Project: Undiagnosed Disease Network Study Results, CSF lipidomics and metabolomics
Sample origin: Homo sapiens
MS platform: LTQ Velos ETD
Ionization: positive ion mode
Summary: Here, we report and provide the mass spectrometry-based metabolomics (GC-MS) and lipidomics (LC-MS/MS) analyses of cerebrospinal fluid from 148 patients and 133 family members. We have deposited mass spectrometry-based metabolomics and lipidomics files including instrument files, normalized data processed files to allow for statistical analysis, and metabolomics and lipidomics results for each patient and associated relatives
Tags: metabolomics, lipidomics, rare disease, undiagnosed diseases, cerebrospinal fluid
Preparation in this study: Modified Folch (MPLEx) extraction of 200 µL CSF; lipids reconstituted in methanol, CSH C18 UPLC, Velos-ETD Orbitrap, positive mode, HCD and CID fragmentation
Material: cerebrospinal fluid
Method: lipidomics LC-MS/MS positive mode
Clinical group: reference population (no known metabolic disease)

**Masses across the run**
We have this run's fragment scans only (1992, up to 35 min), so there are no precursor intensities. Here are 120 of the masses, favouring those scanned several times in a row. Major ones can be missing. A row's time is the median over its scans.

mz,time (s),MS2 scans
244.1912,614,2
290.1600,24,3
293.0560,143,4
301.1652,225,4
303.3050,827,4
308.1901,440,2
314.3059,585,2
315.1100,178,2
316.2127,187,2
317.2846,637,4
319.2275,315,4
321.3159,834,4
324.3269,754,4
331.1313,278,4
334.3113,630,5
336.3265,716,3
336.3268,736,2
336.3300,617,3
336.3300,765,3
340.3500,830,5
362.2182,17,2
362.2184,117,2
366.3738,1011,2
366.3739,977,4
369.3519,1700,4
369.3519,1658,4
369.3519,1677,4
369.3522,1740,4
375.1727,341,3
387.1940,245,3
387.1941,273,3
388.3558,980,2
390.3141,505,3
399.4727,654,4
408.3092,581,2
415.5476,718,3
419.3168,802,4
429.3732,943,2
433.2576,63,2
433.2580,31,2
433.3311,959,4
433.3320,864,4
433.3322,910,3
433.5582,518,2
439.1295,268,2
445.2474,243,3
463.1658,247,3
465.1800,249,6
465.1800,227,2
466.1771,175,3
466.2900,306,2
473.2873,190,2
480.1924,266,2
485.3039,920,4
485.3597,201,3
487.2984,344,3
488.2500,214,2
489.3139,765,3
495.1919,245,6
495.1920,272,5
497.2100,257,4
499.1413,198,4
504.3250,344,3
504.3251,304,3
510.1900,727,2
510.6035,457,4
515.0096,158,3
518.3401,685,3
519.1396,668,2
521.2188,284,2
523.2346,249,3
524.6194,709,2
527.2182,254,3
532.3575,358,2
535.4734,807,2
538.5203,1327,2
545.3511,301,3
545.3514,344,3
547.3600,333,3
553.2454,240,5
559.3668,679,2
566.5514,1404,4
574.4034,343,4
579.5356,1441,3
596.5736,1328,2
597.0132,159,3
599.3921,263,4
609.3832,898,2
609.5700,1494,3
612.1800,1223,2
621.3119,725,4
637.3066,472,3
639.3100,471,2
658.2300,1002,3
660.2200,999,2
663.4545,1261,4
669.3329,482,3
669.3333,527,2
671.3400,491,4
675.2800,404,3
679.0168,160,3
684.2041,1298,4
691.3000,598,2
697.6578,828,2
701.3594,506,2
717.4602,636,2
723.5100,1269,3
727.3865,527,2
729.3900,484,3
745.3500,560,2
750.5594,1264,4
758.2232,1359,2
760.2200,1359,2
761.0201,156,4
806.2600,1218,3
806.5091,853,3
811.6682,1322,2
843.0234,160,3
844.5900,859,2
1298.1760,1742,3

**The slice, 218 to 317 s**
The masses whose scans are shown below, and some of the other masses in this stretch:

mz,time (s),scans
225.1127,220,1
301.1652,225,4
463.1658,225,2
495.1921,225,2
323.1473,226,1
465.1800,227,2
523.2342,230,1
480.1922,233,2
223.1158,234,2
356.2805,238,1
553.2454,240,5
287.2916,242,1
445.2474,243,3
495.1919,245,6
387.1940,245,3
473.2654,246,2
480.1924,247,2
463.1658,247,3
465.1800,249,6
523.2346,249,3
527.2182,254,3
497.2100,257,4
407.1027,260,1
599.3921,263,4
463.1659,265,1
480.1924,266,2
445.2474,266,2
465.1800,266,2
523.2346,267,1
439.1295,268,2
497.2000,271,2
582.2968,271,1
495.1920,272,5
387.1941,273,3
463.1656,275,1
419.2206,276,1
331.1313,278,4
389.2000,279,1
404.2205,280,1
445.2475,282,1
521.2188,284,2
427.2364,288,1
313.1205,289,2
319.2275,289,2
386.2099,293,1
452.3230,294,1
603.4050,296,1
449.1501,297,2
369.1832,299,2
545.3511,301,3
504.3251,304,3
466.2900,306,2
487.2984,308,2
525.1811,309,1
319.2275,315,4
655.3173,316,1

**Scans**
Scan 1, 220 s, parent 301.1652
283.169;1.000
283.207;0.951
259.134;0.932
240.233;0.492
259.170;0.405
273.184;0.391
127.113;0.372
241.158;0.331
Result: Ion formula probably C15H25O6+. Another ion of the same compound would help confirm this.

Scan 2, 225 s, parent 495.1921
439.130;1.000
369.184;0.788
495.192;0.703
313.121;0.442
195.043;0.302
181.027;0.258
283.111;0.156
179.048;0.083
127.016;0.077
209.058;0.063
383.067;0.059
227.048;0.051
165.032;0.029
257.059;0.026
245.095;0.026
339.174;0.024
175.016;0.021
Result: Mass differences fit C4H8 to 439.130. Candidate ion formulas, none certain: C21H37O9P2+ 0.81. Top candidate: [M+H]+ of C21H36O9P2. Assuming C21H37O9P2+: fragments: 439.130 C17H29O9P2+, 383.067 C13H21O9P2+, 369.184 C19H30O5P+, 313.121 C15H22O5P+, 283.111 C14H20O4P+, 227.048 C10H12O4P+, 209.058 C7H14O5P+, 195.043 C6H12O5P+, 181.027 C5H10O5P+, 179.048 C6H12O4P+, 127.016 C2H8O4P+. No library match.

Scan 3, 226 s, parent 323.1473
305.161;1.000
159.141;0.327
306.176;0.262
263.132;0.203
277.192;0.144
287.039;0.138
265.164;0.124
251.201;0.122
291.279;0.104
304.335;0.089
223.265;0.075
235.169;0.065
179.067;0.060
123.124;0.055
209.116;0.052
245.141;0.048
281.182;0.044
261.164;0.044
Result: Ion formula C15H24NaO6+; adduct and structure open. Another ion of the same compound would help confirm this.

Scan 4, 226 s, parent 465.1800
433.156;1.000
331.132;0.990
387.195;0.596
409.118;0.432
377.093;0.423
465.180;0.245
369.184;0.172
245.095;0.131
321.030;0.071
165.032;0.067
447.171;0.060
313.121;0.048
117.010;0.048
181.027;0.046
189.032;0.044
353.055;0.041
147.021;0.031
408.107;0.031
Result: Mass differences fit C4H8 to 409.118. Candidate ion formulas, none certain: C20H35O8P2+ 0.25. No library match.

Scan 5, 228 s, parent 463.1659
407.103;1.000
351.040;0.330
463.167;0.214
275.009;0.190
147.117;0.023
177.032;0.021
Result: Mass differences fit C4H8 to 407.103. Candidate ion formulas, none certain: C20H33O8P2+ 0.17. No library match.

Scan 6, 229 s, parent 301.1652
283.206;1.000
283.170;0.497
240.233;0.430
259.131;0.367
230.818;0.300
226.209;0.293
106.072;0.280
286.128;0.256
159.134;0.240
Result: Ion formula probably C15H25O6+. Another ion of the same compound would help confirm this.

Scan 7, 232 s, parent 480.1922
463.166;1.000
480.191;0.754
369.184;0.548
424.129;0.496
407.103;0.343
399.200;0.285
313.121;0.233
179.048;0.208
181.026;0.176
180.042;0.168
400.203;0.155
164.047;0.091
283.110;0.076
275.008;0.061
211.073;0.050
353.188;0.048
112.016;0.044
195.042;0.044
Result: Formula C25H32NO5P ([M+Na]+), rings plus double bonds: 11. No structure assigned.
Assigned peaks: 480.191 C25H32NNaO5P+ (precursor) | 463.166 C25H29NaO5P+ (loss of NH3) | 424.129 C21H24NNaO5P+ (loss of C4H8) | 407.103 C21H21NaO5P+ (loss of C4H11N) | 275.008 C11H9NaO5P+

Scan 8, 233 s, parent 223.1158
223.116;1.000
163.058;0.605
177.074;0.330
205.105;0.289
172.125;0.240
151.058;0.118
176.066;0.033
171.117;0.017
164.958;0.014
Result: Ion C13H19OS+, likely [M+H]+ of C13H18OS; structure open. (p = 0.92).
Assigned peaks: 223.116 C13H19OS+ (precursor) | 205.105 C13H17S+ (loss of H2O) | 177.074 C11H13S+ (loss of C2H6O) | 172.125 C13H16+• | 163.058 C10H11S+ (loss of C3H8O) | 151.058 C9H11S+ (loss of C4H8O)

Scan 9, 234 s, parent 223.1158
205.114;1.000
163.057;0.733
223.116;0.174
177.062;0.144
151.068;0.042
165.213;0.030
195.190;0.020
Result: Ion formula C13H19OS+; adduct and structure open. This scan alone may not settle the call. Some main peaks are unassigned, so the spectrum may be mixed.

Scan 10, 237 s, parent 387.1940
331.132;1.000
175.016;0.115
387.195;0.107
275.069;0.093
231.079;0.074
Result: Mass differences fit C4H8 to 331.132. Candidate ion formulas, none certain: C19H32O6P+ 0.57. Assuming C19H32O6P+: fragment formulas: 331.132 C15H24O6P+, 275.069 C11H16O6P+, 231.079 C10H16O4P+, 175.016 C6H8O4P+. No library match.

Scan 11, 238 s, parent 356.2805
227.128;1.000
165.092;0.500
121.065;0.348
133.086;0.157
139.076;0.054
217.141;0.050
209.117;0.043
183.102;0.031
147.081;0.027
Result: [M+NH4]+ of C20H34O4; a weak lead is CC(C)(C)CC(C)(C)c1ccc(OCCOCCOCCO)cc1 or something close to it. (p = 0.52).
Candidates for C20H34O4 [M+NH4]+, with the chance of each: CC(C)(C)CC(C)(C)c1ccc(OCCOCCOCCO)cc1, p=0.38 | CCCCCC(C)(C)c1ccc(OCCOCCOCCO)cc1, p=0.06 | none of these, p=0.56
Assigned peaks: 227.128 C12H19O4+ | 165.092 C10H13O2+ | 139.076 C8H11O2+ | 121.065 C8H9O+

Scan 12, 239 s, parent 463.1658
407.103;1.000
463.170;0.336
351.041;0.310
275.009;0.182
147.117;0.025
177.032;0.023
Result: Mass differences fit C4H8 to 407.103. Candidate ion formulas, none certain: C20H33O8P2+ 0.30. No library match.

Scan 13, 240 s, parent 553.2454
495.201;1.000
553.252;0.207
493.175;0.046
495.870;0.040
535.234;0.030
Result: Formula C25H29FN10O4 ([M+H]+), rings plus double bonds: 16. No structure assigned.
Assigned peaks: 495.201 C22H24FN10O3+ (loss of C3H6O) | 493.175 C23H22FN8O4+ (loss of C2H8N2)

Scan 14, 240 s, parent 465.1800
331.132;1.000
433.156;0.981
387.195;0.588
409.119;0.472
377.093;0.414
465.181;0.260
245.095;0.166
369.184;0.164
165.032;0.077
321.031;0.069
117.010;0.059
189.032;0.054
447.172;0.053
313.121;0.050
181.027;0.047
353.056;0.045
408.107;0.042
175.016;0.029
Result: Mass differences fit C4H8 to 409.119. Candidate ion formulas, none certain: C20H35O8P2+ 0.24. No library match.

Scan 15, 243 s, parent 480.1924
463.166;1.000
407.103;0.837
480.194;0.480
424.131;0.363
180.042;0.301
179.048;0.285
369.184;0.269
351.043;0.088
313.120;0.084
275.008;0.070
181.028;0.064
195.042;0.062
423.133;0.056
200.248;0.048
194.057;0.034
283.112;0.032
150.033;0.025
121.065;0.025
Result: Mass differences fit NH3 to 463.166, C4H8 to 424.131. No confident formula. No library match.

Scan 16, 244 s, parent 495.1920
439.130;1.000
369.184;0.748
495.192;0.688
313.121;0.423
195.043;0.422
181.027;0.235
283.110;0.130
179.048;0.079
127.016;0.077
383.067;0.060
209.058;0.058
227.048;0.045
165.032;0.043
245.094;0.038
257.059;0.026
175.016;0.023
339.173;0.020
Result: Mass differences fit C4H8 to 439.130. Candidate ion formulas, none certain: C21H37O9P2+ 0.83. Top candidate: [M+H]+ of C21H36O9P2. Assuming C21H37O9P2+: assigned product ions: 439.130 C17H29O9P2+, 383.067 C13H21O9P2+, 369.184 C19H30O5P+, 313.121 C15H22O5P+, 283.110 C14H20O4P+, 227.048 C10H12O4P+, 209.058 C7H14O5P+, 195.043 C6H12O5P+, 181.027 C5H10O5P+, 179.048 C6H12O4P+, 165.032 C5H10O4P+, 127.016 C2H8O4P+. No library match.

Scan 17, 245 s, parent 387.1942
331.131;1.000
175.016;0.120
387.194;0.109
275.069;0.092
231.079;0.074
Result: Mass differences fit C4H8 to 331.131. Candidate ion formulas, none certain: C19H32O6P+ 0.36. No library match.

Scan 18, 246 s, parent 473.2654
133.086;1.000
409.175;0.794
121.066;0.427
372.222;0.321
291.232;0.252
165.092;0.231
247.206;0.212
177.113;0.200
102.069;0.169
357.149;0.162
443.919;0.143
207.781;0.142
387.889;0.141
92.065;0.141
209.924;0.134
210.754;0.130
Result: Small ions: 133.086 C6H13O3+, 121.066 C8H9O+. Often a marker: 133.086 (polyethylene glycol unit); isomers are possible. No confident formula. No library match.

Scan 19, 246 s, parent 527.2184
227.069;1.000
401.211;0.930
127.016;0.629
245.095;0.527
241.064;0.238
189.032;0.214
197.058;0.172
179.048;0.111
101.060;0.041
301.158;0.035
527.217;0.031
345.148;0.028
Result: Ion C22H41O10P2+, likely [M+H]+ of C22H40O10P2; structure open. (p = 0.81).
Candidates for C22H40O10P2 [M+H]+, with the chance of each: COP(=O)(OC)OCC(CO)(CO)COP(=O)(OC)Oc1ccc(C(C)(C)C)cc1C(C)(C)C (in silico), p=0.14 | none of these, p=0.86
Assigned peaks: 527.217 C22H41O10P2+ (precursor) | 401.211 C20H34O6P+ | 245.095 C11H18O4P+ | 241.064 C11H14O4P+ | 227.069 C7H16O6P+ | 197.058 C6H14O5P+ | 189.032 C7H10O4P+ | 179.048 C6H12O4P+ | 127.016 C2H8O4P+ | 101.060 C5H9O2+

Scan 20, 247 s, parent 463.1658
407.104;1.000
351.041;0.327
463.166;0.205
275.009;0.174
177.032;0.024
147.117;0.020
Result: Mass differences fit C4H8 to 407.104. Candidate ion formulas, none certain: C20H33O8P2+ 0.27. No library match.

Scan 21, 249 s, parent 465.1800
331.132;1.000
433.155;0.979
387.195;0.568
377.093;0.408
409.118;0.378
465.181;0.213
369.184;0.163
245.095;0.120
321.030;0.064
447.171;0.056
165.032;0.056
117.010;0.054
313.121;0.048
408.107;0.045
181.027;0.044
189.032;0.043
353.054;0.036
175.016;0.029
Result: Mass differences fit CH4O to 433.155, C4H8 to 409.118. Candidate ion formulas, none certain: C20H35O8P2+ 0.25. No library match.

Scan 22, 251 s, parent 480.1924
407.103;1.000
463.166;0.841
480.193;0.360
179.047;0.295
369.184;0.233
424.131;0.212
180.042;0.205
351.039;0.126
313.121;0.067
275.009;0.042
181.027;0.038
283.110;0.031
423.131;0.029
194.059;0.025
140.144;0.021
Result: Mass differences fit NH3 to 463.166, C4H8 to 424.131. No confident formula. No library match.

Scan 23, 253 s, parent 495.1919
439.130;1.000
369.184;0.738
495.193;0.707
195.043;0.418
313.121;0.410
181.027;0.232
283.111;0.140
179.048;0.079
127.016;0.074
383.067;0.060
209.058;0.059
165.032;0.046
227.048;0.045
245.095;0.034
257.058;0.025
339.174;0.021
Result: Mass differences fit C4H8 to 439.130. Candidate ion formulas, none certain: C21H37O9P2+ 0.85. Top candidate: [M+H]+ of C21H36O9P2. Assuming C21H37O9P2+: assigned ions: 439.130 C17H29O9P2+, 383.067 C13H21O9P2+, 369.184 C19H30O5P+, 313.121 C15H22O5P+, 283.111 C14H20O4P+, 227.048 C10H12O4P+, 209.058 C7H14O5P+, 195.043 C6H12O5P+, 181.027 C5H10O5P+, 179.048 C6H12O4P+, 165.032 C5H10O4P+, 127.016 C2H8O4P+. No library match.

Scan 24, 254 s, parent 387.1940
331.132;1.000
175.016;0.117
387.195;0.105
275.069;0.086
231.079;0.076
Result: Mass differences fit C4H8 to 331.132. Candidate ion formulas, none certain: C19H32O6P+ 0.56. Assuming C19H32O6P+: fragment formulas: 331.132 C15H24O6P+, 275.069 C11H16O6P+, 231.079 C10H16O4P+, 175.016 C6H8O4P+. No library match.

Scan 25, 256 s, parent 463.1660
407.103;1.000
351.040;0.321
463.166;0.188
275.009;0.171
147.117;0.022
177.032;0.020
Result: Mass differences fit C4H8 to 407.103. Candidate ion formulas, none certain: C20H33O8P2+ 0.15. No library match.

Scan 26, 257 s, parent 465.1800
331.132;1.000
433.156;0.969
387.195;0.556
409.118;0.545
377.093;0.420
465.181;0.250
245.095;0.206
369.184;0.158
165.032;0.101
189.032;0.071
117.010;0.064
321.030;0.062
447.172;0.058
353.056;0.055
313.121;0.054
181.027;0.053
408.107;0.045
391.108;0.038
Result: Mass differences fit C4H8 to 409.118. Candidate ion formulas, none certain: C20H35O8P2+ 0.23. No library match.

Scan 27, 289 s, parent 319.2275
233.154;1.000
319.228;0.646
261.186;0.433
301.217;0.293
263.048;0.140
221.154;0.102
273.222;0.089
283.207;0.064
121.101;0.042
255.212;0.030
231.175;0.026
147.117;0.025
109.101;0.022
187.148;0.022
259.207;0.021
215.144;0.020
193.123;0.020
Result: Ion formula C20H31O3+; adduct and structure open. (p = 1.00).
Assigned peaks: 319.228 C20H31O3+ (precursor) | 301.217 C20H29O2+ (loss of H2O) | 283.207 C20H27O+ (loss of 2 H2O) | 273.222 C19H29O+ (loss of CH2O2) | 261.186 C17H25O2+ (loss of C3H6O) | 233.154 C15H21O2+ (loss of C5H10O) | 221.154 C14H21O2+ (loss of C6H10O) | 121.101 C9H13+

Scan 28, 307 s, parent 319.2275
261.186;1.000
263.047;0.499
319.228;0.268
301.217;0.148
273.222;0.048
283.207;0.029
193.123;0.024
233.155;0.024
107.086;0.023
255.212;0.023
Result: Ion formula C20H31O3+; adduct and structure open. (p = 1.00).
Assigned peaks: 319.228 C20H31O3+ (precursor) | 301.217 C20H29O2+ (loss of H2O) | 273.222 C19H29O+ (loss of CH2O2) | 261.186 C17H25O2+ (loss of C3H6O)

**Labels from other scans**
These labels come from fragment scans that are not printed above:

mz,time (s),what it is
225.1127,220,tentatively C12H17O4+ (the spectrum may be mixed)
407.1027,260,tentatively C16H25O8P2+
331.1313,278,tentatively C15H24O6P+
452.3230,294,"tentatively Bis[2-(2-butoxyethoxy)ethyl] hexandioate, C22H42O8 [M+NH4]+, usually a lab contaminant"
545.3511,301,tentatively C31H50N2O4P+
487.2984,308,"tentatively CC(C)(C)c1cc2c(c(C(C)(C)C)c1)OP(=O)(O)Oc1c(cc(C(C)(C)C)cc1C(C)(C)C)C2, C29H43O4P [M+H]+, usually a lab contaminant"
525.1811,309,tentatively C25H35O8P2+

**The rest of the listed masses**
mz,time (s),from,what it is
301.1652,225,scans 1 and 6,tentatively C15H25O6+
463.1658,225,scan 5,unassigned
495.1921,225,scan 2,unassigned
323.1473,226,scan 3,probably C15H24NaO6+
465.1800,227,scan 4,unassigned
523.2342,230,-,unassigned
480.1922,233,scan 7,probably C25H32NO5P [M+Na]+
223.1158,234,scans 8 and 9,probably C13H18OS [M+H]+
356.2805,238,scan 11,"tentatively CC(C)(C)CC(C)(C)c1ccc(OCCOCCOCCO)cc1 or an isomer, C20H34O4 [M+NH4]+, usually a lab contaminant"
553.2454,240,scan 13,probably C25H29FN10O4 [M+H]+
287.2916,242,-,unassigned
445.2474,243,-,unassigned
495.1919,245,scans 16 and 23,unassigned
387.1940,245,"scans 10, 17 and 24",unassigned
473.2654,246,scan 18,unassigned
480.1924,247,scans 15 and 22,unassigned
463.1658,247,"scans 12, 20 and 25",unassigned
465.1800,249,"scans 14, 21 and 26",unassigned
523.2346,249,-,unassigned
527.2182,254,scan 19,probably C22H40O10P2 [M+H]+
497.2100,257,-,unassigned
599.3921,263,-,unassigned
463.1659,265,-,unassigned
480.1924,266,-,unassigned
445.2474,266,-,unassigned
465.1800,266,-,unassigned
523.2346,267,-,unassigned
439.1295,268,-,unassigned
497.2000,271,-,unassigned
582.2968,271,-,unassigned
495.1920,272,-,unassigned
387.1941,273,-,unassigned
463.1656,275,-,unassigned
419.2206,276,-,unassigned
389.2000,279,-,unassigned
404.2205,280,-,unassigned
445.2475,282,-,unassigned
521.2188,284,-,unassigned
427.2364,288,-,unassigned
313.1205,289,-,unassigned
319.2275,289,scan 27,C20H31O3+
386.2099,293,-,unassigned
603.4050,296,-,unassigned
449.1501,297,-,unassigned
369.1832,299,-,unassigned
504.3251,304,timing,"probably [M+NH4]+ of the molecule that gives 487.2984 (C29H43O4P), usually a lab contaminant"
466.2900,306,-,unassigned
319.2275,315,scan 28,C20H31O3+
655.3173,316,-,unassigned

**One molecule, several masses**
- At 308 s, 2 masses probably come from one molecule, tentatively CC(C)(C)c1cc2c(c(C(C)(C)C)c1)OP(=O)(O)Oc1c(cc(C(C)(C)C)cc1C(C)(C)C)C2 (C29H43O4P), usually a lab contaminant: 487.2984 [M+H]+ and 504.3251 [M+NH4]+.